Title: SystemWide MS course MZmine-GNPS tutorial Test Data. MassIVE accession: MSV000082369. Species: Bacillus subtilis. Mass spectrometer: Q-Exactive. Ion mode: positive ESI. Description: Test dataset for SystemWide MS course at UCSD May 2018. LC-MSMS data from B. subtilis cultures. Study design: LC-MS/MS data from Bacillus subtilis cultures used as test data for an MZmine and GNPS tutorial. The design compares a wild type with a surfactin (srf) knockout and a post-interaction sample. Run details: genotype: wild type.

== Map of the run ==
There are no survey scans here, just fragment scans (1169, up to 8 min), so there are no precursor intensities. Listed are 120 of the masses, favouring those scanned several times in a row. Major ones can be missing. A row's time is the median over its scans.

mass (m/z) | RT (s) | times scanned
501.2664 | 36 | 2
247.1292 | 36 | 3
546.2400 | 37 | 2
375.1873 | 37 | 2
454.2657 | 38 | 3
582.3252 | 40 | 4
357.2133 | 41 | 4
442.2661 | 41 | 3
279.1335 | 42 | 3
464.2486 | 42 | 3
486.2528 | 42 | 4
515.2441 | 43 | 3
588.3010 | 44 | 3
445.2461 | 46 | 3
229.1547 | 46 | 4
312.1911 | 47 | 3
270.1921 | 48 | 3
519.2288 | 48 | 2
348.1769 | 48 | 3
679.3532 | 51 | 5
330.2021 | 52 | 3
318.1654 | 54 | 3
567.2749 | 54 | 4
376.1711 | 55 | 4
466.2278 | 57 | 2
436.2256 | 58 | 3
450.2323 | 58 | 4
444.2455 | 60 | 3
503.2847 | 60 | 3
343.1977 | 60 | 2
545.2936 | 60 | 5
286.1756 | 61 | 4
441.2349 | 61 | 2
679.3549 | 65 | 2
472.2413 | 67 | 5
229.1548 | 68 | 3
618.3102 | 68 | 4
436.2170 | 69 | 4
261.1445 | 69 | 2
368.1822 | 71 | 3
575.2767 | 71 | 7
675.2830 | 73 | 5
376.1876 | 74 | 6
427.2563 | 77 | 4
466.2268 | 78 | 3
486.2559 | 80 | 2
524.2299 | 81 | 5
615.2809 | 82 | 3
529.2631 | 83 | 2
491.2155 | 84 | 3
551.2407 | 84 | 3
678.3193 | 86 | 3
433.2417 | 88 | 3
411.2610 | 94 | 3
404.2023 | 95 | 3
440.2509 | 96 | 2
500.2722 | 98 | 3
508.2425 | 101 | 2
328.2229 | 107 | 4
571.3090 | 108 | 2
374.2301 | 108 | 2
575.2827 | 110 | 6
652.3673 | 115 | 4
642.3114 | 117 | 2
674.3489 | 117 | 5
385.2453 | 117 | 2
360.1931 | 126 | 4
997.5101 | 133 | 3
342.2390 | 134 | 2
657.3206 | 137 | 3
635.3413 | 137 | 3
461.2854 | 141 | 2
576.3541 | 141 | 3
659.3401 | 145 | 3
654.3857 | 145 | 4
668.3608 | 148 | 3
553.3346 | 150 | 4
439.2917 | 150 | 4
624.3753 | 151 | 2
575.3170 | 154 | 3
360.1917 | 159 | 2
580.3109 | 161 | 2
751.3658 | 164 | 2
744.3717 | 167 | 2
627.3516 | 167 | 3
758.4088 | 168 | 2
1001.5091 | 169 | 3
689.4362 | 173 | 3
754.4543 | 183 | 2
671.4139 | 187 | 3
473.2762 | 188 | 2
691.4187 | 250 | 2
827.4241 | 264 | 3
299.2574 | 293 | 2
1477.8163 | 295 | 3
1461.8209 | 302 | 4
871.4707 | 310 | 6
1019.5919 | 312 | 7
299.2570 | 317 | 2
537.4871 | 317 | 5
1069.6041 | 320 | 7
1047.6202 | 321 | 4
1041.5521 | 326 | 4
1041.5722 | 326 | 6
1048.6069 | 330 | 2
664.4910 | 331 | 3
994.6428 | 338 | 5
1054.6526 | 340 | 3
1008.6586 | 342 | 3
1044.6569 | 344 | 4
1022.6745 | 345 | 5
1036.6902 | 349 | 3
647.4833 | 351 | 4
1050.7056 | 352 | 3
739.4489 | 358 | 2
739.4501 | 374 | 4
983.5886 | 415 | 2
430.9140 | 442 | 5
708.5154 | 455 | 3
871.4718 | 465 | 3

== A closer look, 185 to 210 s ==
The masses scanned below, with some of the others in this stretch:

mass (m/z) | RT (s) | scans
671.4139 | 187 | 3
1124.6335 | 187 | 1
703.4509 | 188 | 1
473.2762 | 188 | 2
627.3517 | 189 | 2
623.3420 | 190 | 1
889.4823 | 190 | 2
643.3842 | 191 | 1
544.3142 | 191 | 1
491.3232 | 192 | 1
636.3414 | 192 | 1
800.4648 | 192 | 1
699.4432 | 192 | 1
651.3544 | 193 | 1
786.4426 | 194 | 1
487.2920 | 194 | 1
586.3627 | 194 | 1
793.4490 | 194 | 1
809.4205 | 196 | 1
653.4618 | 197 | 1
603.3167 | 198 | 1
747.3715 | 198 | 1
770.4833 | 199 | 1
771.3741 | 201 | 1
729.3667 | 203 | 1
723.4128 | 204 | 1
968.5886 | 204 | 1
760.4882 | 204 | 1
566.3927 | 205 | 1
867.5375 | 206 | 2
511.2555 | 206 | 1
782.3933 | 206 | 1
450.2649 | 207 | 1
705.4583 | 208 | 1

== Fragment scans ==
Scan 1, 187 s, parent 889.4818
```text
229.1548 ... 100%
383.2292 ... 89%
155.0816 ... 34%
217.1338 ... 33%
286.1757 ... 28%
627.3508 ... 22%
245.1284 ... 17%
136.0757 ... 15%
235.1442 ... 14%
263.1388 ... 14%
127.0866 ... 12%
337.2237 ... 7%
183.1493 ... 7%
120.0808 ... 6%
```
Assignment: [M+H]+ of C46H64N8O10; a weak lead is CCC(C)C(NC(=O)C1CCCN1C(=O)CNC(=O)C1CCCN1C(=O)C(Cc1ccccc1)NC(=O)C1CCCN1C(=O)C(Cc1ccc(O)cc1)NC(=O)C(N)C(C)C)C(=O)O or something close to it. Likely class: Carboxylic acids and derivatives.
Annotated peaks:
  627.3508: C32H47N6O7+
  337.2237: C17H29N4O3+
  286.1757: C13H24N3O4+
  263.1388: C14H19N2O3+
  245.1284: C14H17N2O2+
  235.1442: C13H19N2O2+
  229.1548: C11H21N2O3+
  217.1338: C13H17N2O+
  183.1493: C10H19N2O+
  155.0816: C7H11N2O2+
  136.0757: C8H10NO+
  127.0866: C6H11N2O+
  120.0808: C8H10N+
Candidates for C46H64N8O10 [M+H]+, with the chance of each:
  CCC(C)C(NC(=O)C1CCCN1C(=O)CNC(=O)C1CCCN1C(=O)C(Cc1ccccc1)NC(=O)C1CCCN1C(=O)C(Cc1ccc(O)cc1)NC(=O)C(N)C(C)C)C(=O)O 0.37
  CCC(C)C(NC(=O)C1CCCN1C(=O)CNC(=O)C1CCCN1C(=O)C(Cc1ccccc1)NC(=O)C1CCCN1C(=O)C(NC(=O)C(N)Cc1ccc(O)cc1)C(C)C)C(=O)O (in silico) 0.03
  none of these 0.60

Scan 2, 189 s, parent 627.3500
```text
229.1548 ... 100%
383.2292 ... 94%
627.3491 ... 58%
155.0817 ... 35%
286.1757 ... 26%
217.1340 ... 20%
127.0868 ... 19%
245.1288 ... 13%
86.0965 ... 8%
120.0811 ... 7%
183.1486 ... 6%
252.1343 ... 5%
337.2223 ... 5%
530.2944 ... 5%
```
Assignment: [M+H]+ of C32H46N6O7; probably Isoleucine, L-prolyl-phenylalanyl-prolylglycyl-prolyl-, CCC(C)C(NC(=O)C1CCCN1C(=O)CNC(=O)C1CCCN1C(=O)C(Cc1ccccc1)NC(=O)C1CCCN1)C(=O)O or a near isomer. Likely class: Polypeptides.
Annotated peaks:
  627.3491: C32H47N6O7+ precursor
  383.2292: C18H31N4O5+
  337.2223: C16H33O7+
  286.1757: C13H24N3O4+
  252.1343: C12H18N3O3+
  245.1288: C14H17N2O2+
  229.1548: C11H21N2O3+
  217.1340: C13H17N2O+
  183.1486: C10H19N2O+
  155.0817: C7H11N2O2+
  127.0868: C6H11N2O+
  120.0811: C8H10N+
  86.0965: C5H12N+

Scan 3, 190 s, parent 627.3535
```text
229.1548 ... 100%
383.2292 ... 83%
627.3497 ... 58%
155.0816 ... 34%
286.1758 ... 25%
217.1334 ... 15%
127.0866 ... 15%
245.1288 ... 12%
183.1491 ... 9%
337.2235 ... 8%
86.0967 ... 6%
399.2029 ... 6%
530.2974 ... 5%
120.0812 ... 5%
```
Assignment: Low-mass fragments fit 155.0816 C7H11N2O2+, 127.0866 C6H11N2O+, 86.0967 C5H12N+. Formula candidates: C37H47N4O5+, score 0.12.

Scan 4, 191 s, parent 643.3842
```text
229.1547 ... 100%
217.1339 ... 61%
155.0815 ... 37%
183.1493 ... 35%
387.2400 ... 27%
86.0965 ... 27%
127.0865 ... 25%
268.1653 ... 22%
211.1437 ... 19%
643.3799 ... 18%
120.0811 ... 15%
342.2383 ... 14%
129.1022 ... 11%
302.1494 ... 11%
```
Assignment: [M+H]+ of C33H50N6O7; a weak lead is CCC(C)C(NC(=O)C1CCCN1C(=O)C(Cc1ccccc1)NC(=O)C1CCCN1C(=O)CN)C(=O)NC(CC(C)C)C(=O)O or something close to it. Likely class: Polypeptides.
Annotated peaks:
  643.3799: C33H51N6O7+ precursor
  387.2400: C21H31N4O3+
  342.2383: C17H32N3O4+
  302.1494: C16H20N3O3+
  268.1653: C13H22N3O3+
  229.1547: C11H21N2O3+
  217.1339: C13H17N2O+
  211.1437: C11H19N2O2+
  183.1493: C10H19N2O+
  155.0815: C7H11N2O2+
  129.1022: C6H13N2O+
  127.0865: C6H11N2O+
  120.0811: C8H10N+
  86.0965: C5H12N+

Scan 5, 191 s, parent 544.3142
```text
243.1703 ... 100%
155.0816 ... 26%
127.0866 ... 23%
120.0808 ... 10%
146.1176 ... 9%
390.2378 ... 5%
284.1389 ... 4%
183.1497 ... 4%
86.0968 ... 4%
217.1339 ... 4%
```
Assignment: Low-mass fragments fit 155.0816 C7H11N2O2+, 146.1176 C7H16NO2+, 127.0866 C6H11N2O+, 120.0808 C8H10N+. Formula candidates: C31H43N3NaO4+, score 0.16.

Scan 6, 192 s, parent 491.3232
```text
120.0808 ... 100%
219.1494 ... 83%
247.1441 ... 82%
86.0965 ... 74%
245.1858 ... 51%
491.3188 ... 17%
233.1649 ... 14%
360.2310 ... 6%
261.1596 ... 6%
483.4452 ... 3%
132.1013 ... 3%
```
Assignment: Low-mass fragments fit 120.0808 C8H10N+, 86.0965 C5H12N+. Formula candidates: C26H43N4O5+, score 0.13.

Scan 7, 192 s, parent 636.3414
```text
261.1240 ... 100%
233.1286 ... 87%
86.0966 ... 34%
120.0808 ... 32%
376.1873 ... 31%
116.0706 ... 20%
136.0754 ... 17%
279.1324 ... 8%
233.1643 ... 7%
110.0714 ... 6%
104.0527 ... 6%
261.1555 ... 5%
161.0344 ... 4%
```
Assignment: Low-mass fragments fit 136.0754 C8H10NO+, 120.0808 C8H10N+, 116.0706 C5H10NO2+, 110.0714 C5H8N3+, 86.0966 C5H12N+.

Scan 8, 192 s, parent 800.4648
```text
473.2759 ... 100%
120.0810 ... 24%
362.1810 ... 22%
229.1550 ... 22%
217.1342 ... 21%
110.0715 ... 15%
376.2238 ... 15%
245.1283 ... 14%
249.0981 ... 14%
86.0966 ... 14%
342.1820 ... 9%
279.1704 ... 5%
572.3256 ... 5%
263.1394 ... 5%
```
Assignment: Low-mass fragments fit 120.0810 C8H10N+, 110.0715 C5H8N3+, 86.0966 C5H12N+.

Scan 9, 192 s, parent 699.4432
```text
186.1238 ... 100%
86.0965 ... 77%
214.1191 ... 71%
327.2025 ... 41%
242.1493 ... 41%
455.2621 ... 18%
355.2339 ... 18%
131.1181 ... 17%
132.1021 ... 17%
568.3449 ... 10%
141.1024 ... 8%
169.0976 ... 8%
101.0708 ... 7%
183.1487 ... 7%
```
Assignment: Best ion formula, uncertain: C37H59N6O7+.
Annotated peaks:
  455.2621: C20H35N6O6+
  355.2339: C17H31N4O4+
  327.2025: C15H27N4O4+
  242.1493: C11H20N3O3+
  214.1191: C9H16N3O3+
  186.1238: C8H16N3O2+
  183.1487: C10H19N2O+
  169.0976: C8H13N2O2+
  141.1024: C7H13N2O+
  132.1021: C6H14NO2+
  131.1181: C6H15N2O+
  101.0708: C4H9N2O+
  86.0965: C5H12N+

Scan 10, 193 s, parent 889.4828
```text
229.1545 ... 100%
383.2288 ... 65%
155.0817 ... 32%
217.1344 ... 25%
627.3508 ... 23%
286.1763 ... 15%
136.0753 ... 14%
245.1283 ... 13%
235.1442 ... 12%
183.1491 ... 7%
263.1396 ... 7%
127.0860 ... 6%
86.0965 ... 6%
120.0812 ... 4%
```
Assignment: [M+H]+ of C46H64N8O10; a weak lead is CCC(C)C(NC(=O)C1CCCN1C(=O)CNC(=O)C1CCCN1C(=O)C(Cc1ccccc1)NC(=O)C1CCCN1C(=O)C(Cc1ccc(O)cc1)NC(=O)C(N)C(C)C)C(=O)O or something close to it. Likely class: Carboxylic acids and derivatives.
Annotated peaks:
  627.3508: C32H47N6O7+
  286.1763: C13H24N3O4+
  263.1396: C14H19N2O3+
  245.1283: C14H17N2O2+
  235.1442: C13H19N2O2+
  229.1545: C11H21N2O3+
  217.1344: C13H17N2O+
  183.1491: C10H19N2O+
  155.0817: C7H11N2O2+
  136.0753: C8H10NO+
  127.0860: C6H11N2O+
  120.0812: C8H10N+
  86.0965: C5H12N+
Candidates for C46H64N8O10 [M+H]+, with the chance of each:
  CCC(C)C(NC(=O)C1CCCN1C(=O)CNC(=O)C1CCCN1C(=O)C(Cc1ccccc1)NC(=O)C1CCCN1C(=O)C(Cc1ccc(O)cc1)NC(=O)C(N)C(C)C)C(=O)O 0.37
  CCC(C)C(NC(=O)C1CCCN1C(=O)CNC(=O)C1CCCN1C(=O)C(Cc1ccccc1)NC(=O)C1CCCN1C(=O)C(NC(=O)C(N)Cc1ccc(O)cc1)C(C)C)C(=O)O (in silico) 0.03
  none of these 0.60

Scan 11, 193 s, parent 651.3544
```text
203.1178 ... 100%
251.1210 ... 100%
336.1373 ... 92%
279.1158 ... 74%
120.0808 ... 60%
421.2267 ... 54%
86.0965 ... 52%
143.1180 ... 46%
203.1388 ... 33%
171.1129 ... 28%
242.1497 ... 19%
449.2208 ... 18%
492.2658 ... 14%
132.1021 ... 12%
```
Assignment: Low-mass fragments fit 171.1129 C8H15N2O2+, 143.1180 C7H15N2O+, 132.1021 C6H14NO2+, 120.0808 C8H10N+, 86.0965 C5H12N+.

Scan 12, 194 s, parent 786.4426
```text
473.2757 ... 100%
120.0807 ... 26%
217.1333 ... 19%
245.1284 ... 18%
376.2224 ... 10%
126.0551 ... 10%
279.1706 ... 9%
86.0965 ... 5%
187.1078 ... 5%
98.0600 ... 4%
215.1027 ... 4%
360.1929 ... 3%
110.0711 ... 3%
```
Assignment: Low-mass fragments fit 126.0551 C6H8NO2+, 120.0807 C8H10N+, 86.0965 C5H12N+.

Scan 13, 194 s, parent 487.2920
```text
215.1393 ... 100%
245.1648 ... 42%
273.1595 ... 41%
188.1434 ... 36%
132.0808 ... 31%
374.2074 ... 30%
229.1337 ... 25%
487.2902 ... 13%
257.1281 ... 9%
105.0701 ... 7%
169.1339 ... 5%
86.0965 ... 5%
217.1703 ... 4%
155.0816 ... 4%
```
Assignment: C26H39N4O5+; most likely C26H38N4O5 as [M+H]+. No structure assigned.
Annotated peaks:
  487.2902: C26H39N4O5+ precursor
  374.2074: C20H28N3O4+
  273.1595: C16H21N2O2+
  257.1281: C15H17N2O2+
  245.1648: C15H21N2O+
  229.1337: C14H17N2O+
  215.1393: C10H19N2O3+
  188.1434: C13H18N+
  169.1339: C9H17N2O+
  132.0808: C9H10N+
  105.0701: C8H9+
  86.0965: C5H12N+

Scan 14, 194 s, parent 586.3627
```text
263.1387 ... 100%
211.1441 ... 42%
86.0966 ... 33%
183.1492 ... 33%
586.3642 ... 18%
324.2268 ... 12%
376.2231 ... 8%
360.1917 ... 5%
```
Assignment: [M+H]+ of C31H47N5O6; a weak lead is CC(C)CC(N)C(=O)N1CCCC1C(=O)NC(CC(C)C)C(=O)N1CCCC1C(=O)NC(Cc1ccccc1)C(=O)O or something close to it.
Annotated peaks:
  586.3642: C31H48N5O6+ precursor
  376.2231: C20H30N3O4+
  360.1917: C19H26N3O4+
  263.1387: C14H19N2O3+
  211.1441: C11H19N2O2+
  183.1492: C10H19N2O+
  86.0966: C5H12N+
Candidates for C31H47N5O6 [M+H]+, with the chance of each:
  CC(C)CC(N)C(=O)N1CCCC1C(=O)NC(CC(C)C)C(=O)N1CCCC1C(=O)NC(Cc1ccccc1)C(=O)O 0.34
  none of these 0.66

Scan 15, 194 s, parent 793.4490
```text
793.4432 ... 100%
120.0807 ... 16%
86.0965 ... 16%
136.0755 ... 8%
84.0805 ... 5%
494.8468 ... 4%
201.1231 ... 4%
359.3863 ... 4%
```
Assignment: Low-mass fragments fit 136.0755 C8H10NO+, 120.0807 C8H10N+, 86.0965 C5H12N+, 84.0805 C5H10N+.

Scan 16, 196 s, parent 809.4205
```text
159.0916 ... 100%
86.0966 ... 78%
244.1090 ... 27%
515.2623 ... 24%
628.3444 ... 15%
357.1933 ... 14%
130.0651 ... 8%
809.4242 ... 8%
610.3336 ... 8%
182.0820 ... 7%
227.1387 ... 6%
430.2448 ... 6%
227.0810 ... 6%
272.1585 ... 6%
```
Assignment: Low-mass fragments fit 159.0916 C10H11N2+, 130.0651 C9H8N+, 86.0966 C5H12N+.

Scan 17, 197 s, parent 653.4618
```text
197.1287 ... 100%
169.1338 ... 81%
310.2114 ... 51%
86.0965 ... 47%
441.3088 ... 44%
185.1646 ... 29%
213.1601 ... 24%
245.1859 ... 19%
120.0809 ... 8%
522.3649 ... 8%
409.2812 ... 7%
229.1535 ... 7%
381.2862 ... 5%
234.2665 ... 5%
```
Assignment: Low-mass fragments fit 169.1338 C9H17N2O+, 120.0809 C8H10N+, 86.0965 C5H12N+.

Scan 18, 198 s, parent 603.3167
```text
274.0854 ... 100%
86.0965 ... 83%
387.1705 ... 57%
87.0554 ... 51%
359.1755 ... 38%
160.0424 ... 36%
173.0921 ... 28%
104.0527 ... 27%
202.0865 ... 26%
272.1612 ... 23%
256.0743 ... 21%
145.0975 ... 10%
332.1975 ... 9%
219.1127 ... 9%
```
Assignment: Low-mass fragments fit 173.0921 C7H13N2O3+, 145.0975 C6H13N2O2+, 87.0554 C3H7N2O+, 86.0965 C5H12N+. Formula candidates: C26H47N6O8S+, score 0.11.

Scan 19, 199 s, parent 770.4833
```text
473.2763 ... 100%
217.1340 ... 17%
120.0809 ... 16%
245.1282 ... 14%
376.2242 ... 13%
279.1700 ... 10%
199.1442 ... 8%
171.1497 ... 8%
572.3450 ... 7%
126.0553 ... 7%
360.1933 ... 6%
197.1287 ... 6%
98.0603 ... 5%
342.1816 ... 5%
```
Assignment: C40H64N7O8+; most likely C40H63N7O8 as [M+H]+. No structure assigned.
Annotated peaks:
  572.3450: C30H46N5O6+
  473.2763: C25H37N4O5+
  360.1933: C20H22N7+
  342.1816: C19H24N3O3+
  279.1700: C15H23N2O3+
  245.1282: C14H17N2O2+
  217.1340: C13H17N2O+
  199.1442: C10H19N2O2+
  197.1287: C10H17N2O2+
  171.1497: C9H19N2O+
  126.0553: C6H8NO2+
  120.0809: C8H10N+
  98.0603: C5H8NO+
Candidates for C40H63N7O8 [M+H]+, with the chance of each:
  CC(C)CC(NC(=O)C(Cc1ccccc1)NC(=O)C1CCCN1C(=O)C1CCCN1C(=O)C(NC(=O)C(NC(=O)C(N)C(C)C)C(C)C)C(C)C)C(=O)O (in silico) 0.14
  none of these 0.86

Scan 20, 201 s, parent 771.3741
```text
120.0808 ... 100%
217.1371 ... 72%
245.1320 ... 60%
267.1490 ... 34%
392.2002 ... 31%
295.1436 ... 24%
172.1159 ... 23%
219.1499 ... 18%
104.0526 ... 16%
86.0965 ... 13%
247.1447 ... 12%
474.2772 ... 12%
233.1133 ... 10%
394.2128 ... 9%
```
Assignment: Low-mass fragments fit 120.0808 C8H10N+, 86.0965 C5H12N+.

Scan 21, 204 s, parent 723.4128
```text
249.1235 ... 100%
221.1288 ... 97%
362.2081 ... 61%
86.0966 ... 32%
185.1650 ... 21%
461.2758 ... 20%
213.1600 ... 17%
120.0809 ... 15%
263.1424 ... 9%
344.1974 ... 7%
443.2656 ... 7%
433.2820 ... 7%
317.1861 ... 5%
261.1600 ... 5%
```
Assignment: The ion at 362.2081 would be the monomer if this is a proton-bound dimer. Low-mass fragments fit 120.0809 C8H10N+, 86.0966 C5H12N+.

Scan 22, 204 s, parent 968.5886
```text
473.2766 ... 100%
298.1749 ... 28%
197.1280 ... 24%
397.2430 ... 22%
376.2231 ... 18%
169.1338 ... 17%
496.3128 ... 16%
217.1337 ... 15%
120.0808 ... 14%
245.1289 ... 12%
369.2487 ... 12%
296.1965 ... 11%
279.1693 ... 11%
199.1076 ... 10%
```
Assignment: Low-mass fragments fit 169.1338 C9H17N2O+, 120.0808 C8H10N+.

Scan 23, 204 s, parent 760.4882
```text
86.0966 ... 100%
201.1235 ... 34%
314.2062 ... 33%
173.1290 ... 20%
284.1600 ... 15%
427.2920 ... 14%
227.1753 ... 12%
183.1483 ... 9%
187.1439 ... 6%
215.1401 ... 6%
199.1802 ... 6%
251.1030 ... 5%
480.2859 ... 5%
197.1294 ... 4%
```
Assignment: Low-mass fragments fit 173.1290 C8H17N2O2+, 86.0966 C5H12N+.

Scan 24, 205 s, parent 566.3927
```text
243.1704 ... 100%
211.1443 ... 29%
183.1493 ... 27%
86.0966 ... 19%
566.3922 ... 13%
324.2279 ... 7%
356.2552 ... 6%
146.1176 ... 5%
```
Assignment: Low-mass fragments fit 146.1176 C7H16NO2+, 86.0966 C5H12N+. Formula candidates: C32H53N3NaO4+, score 0.22.

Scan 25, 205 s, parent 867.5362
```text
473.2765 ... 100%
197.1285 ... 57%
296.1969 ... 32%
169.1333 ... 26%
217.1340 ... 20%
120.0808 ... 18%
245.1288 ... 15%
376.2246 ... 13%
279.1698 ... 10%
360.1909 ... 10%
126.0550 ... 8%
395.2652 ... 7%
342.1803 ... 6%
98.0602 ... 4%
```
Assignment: Best ion formula, uncertain: C45H71N8O9+.
Annotated peaks:
  376.2246: C21H26N7+
  296.1969: C15H26N3O3+
  279.1698: C15H23N2O3+
  245.1288: C14H17N2O2+
  217.1340: C13H17N2O+
  197.1285: C10H17N2O2+
  169.1333: C9H17N2O+
  126.0550: C6H8NO2+
  120.0808: C8H10N+

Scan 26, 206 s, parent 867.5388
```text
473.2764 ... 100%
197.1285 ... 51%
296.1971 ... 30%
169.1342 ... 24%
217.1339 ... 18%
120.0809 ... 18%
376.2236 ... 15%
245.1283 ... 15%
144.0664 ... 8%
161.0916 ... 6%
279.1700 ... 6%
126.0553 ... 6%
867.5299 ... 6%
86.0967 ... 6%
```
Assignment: Low-mass fragments fit 169.1342 C9H17N2O+, 126.0553 C6H8NO2+, 120.0809 C8H10N+, 86.0967 C5H12N+.

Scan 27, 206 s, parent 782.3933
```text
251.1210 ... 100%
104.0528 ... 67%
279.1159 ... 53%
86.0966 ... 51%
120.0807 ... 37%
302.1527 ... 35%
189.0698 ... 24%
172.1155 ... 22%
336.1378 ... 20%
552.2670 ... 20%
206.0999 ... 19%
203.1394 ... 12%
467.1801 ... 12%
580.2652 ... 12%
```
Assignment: Low-mass fragments fit 120.0807 C8H10N+, 86.0966 C5H12N+.

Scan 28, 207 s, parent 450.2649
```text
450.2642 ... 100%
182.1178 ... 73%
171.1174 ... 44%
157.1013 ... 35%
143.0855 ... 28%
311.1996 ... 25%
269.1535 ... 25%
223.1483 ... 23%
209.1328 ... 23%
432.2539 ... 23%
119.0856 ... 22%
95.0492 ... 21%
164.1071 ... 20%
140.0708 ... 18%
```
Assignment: Mass differences fit H2O to 432.2539. Formula candidates: C28H36NO4+, score 0.66. Under C28H36NO4+: peaks explained: 432.2539 C28H34NO3+, 269.1535 C18H21O2+, 223.1483 C17H19+, 209.1328 C16H17+, 182.1178 C10H16NO2+, 171.1174 C13H15+, 164.1071 C10H14NO+, 157.1013 C12H13+, 143.0855 C11H11+, 140.0708 C7H10NO2+, 119.0856 C9H11+, 95.0492 C6H7O+.

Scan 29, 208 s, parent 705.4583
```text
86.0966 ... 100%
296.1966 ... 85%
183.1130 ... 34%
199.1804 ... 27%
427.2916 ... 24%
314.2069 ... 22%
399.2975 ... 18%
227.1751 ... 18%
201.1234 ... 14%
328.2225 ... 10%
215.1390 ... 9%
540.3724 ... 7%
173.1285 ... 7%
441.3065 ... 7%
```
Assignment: Low-mass fragments fit 173.1285 C8H17N2O2+, 86.0966 C5H12N+.

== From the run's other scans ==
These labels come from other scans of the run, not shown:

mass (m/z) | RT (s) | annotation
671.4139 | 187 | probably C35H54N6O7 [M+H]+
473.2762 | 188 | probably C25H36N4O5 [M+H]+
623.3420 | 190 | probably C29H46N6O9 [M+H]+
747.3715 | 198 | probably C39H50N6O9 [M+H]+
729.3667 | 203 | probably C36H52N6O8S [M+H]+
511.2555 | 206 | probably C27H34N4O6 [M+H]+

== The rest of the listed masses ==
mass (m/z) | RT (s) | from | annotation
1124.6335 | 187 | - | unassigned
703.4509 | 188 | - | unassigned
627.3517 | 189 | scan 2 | likely Isoleucine, L-prolyl-phenylalanyl-prolylglycyl-prolyl- or an isomer, C32H46N6O7 [M+H]+
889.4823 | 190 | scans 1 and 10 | tentatively CCC(C)C(NC(=O)C1CCCN1C(=O)CNC(=O)C1CCCN1C(=O)C(Cc1ccccc1)NC(=O)C1CCCN1C(=O)C(Cc1ccc(O)cc1)NC(=O)C(N)C(C)C)C(=O)O or an isomer, C46H64N8O10 [M+H]+
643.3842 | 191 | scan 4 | tentatively CCC(C)C(NC(=O)C1CCCN1C(=O)C(Cc1ccccc1)NC(=O)C1CCCN1C(=O)CN)C(=O)NC(CC(C)C)C(=O)O or an isomer, C33H50N6O7 [M+H]+
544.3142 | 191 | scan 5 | unassigned
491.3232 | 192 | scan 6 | unassigned
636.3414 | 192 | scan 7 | unassigned
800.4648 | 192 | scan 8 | unassigned
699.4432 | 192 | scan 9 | tentatively C37H59N6O7+
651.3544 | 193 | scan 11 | unassigned
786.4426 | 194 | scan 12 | unassigned
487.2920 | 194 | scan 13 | probably C26H38N4O5 [M+H]+
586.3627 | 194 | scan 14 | tentatively CC(C)CC(N)C(=O)N1CCCC1C(=O)NC(CC(C)C)C(=O)N1CCCC1C(=O)NC(Cc1ccccc1)C(=O)O or an isomer, C31H47N5O6 [M+H]+
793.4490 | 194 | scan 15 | unassigned
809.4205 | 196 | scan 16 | unassigned
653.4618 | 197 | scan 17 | unassigned
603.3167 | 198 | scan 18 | unassigned
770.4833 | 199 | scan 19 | probably C40H63N7O8 [M+H]+
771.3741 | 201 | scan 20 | unassigned
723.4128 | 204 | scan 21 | unassigned
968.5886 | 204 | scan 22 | unassigned
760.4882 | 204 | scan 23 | unassigned
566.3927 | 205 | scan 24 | unassigned
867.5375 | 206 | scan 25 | tentatively C45H71N8O9+
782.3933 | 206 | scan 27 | unassigned
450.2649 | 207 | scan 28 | unassigned
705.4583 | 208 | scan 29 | unassigned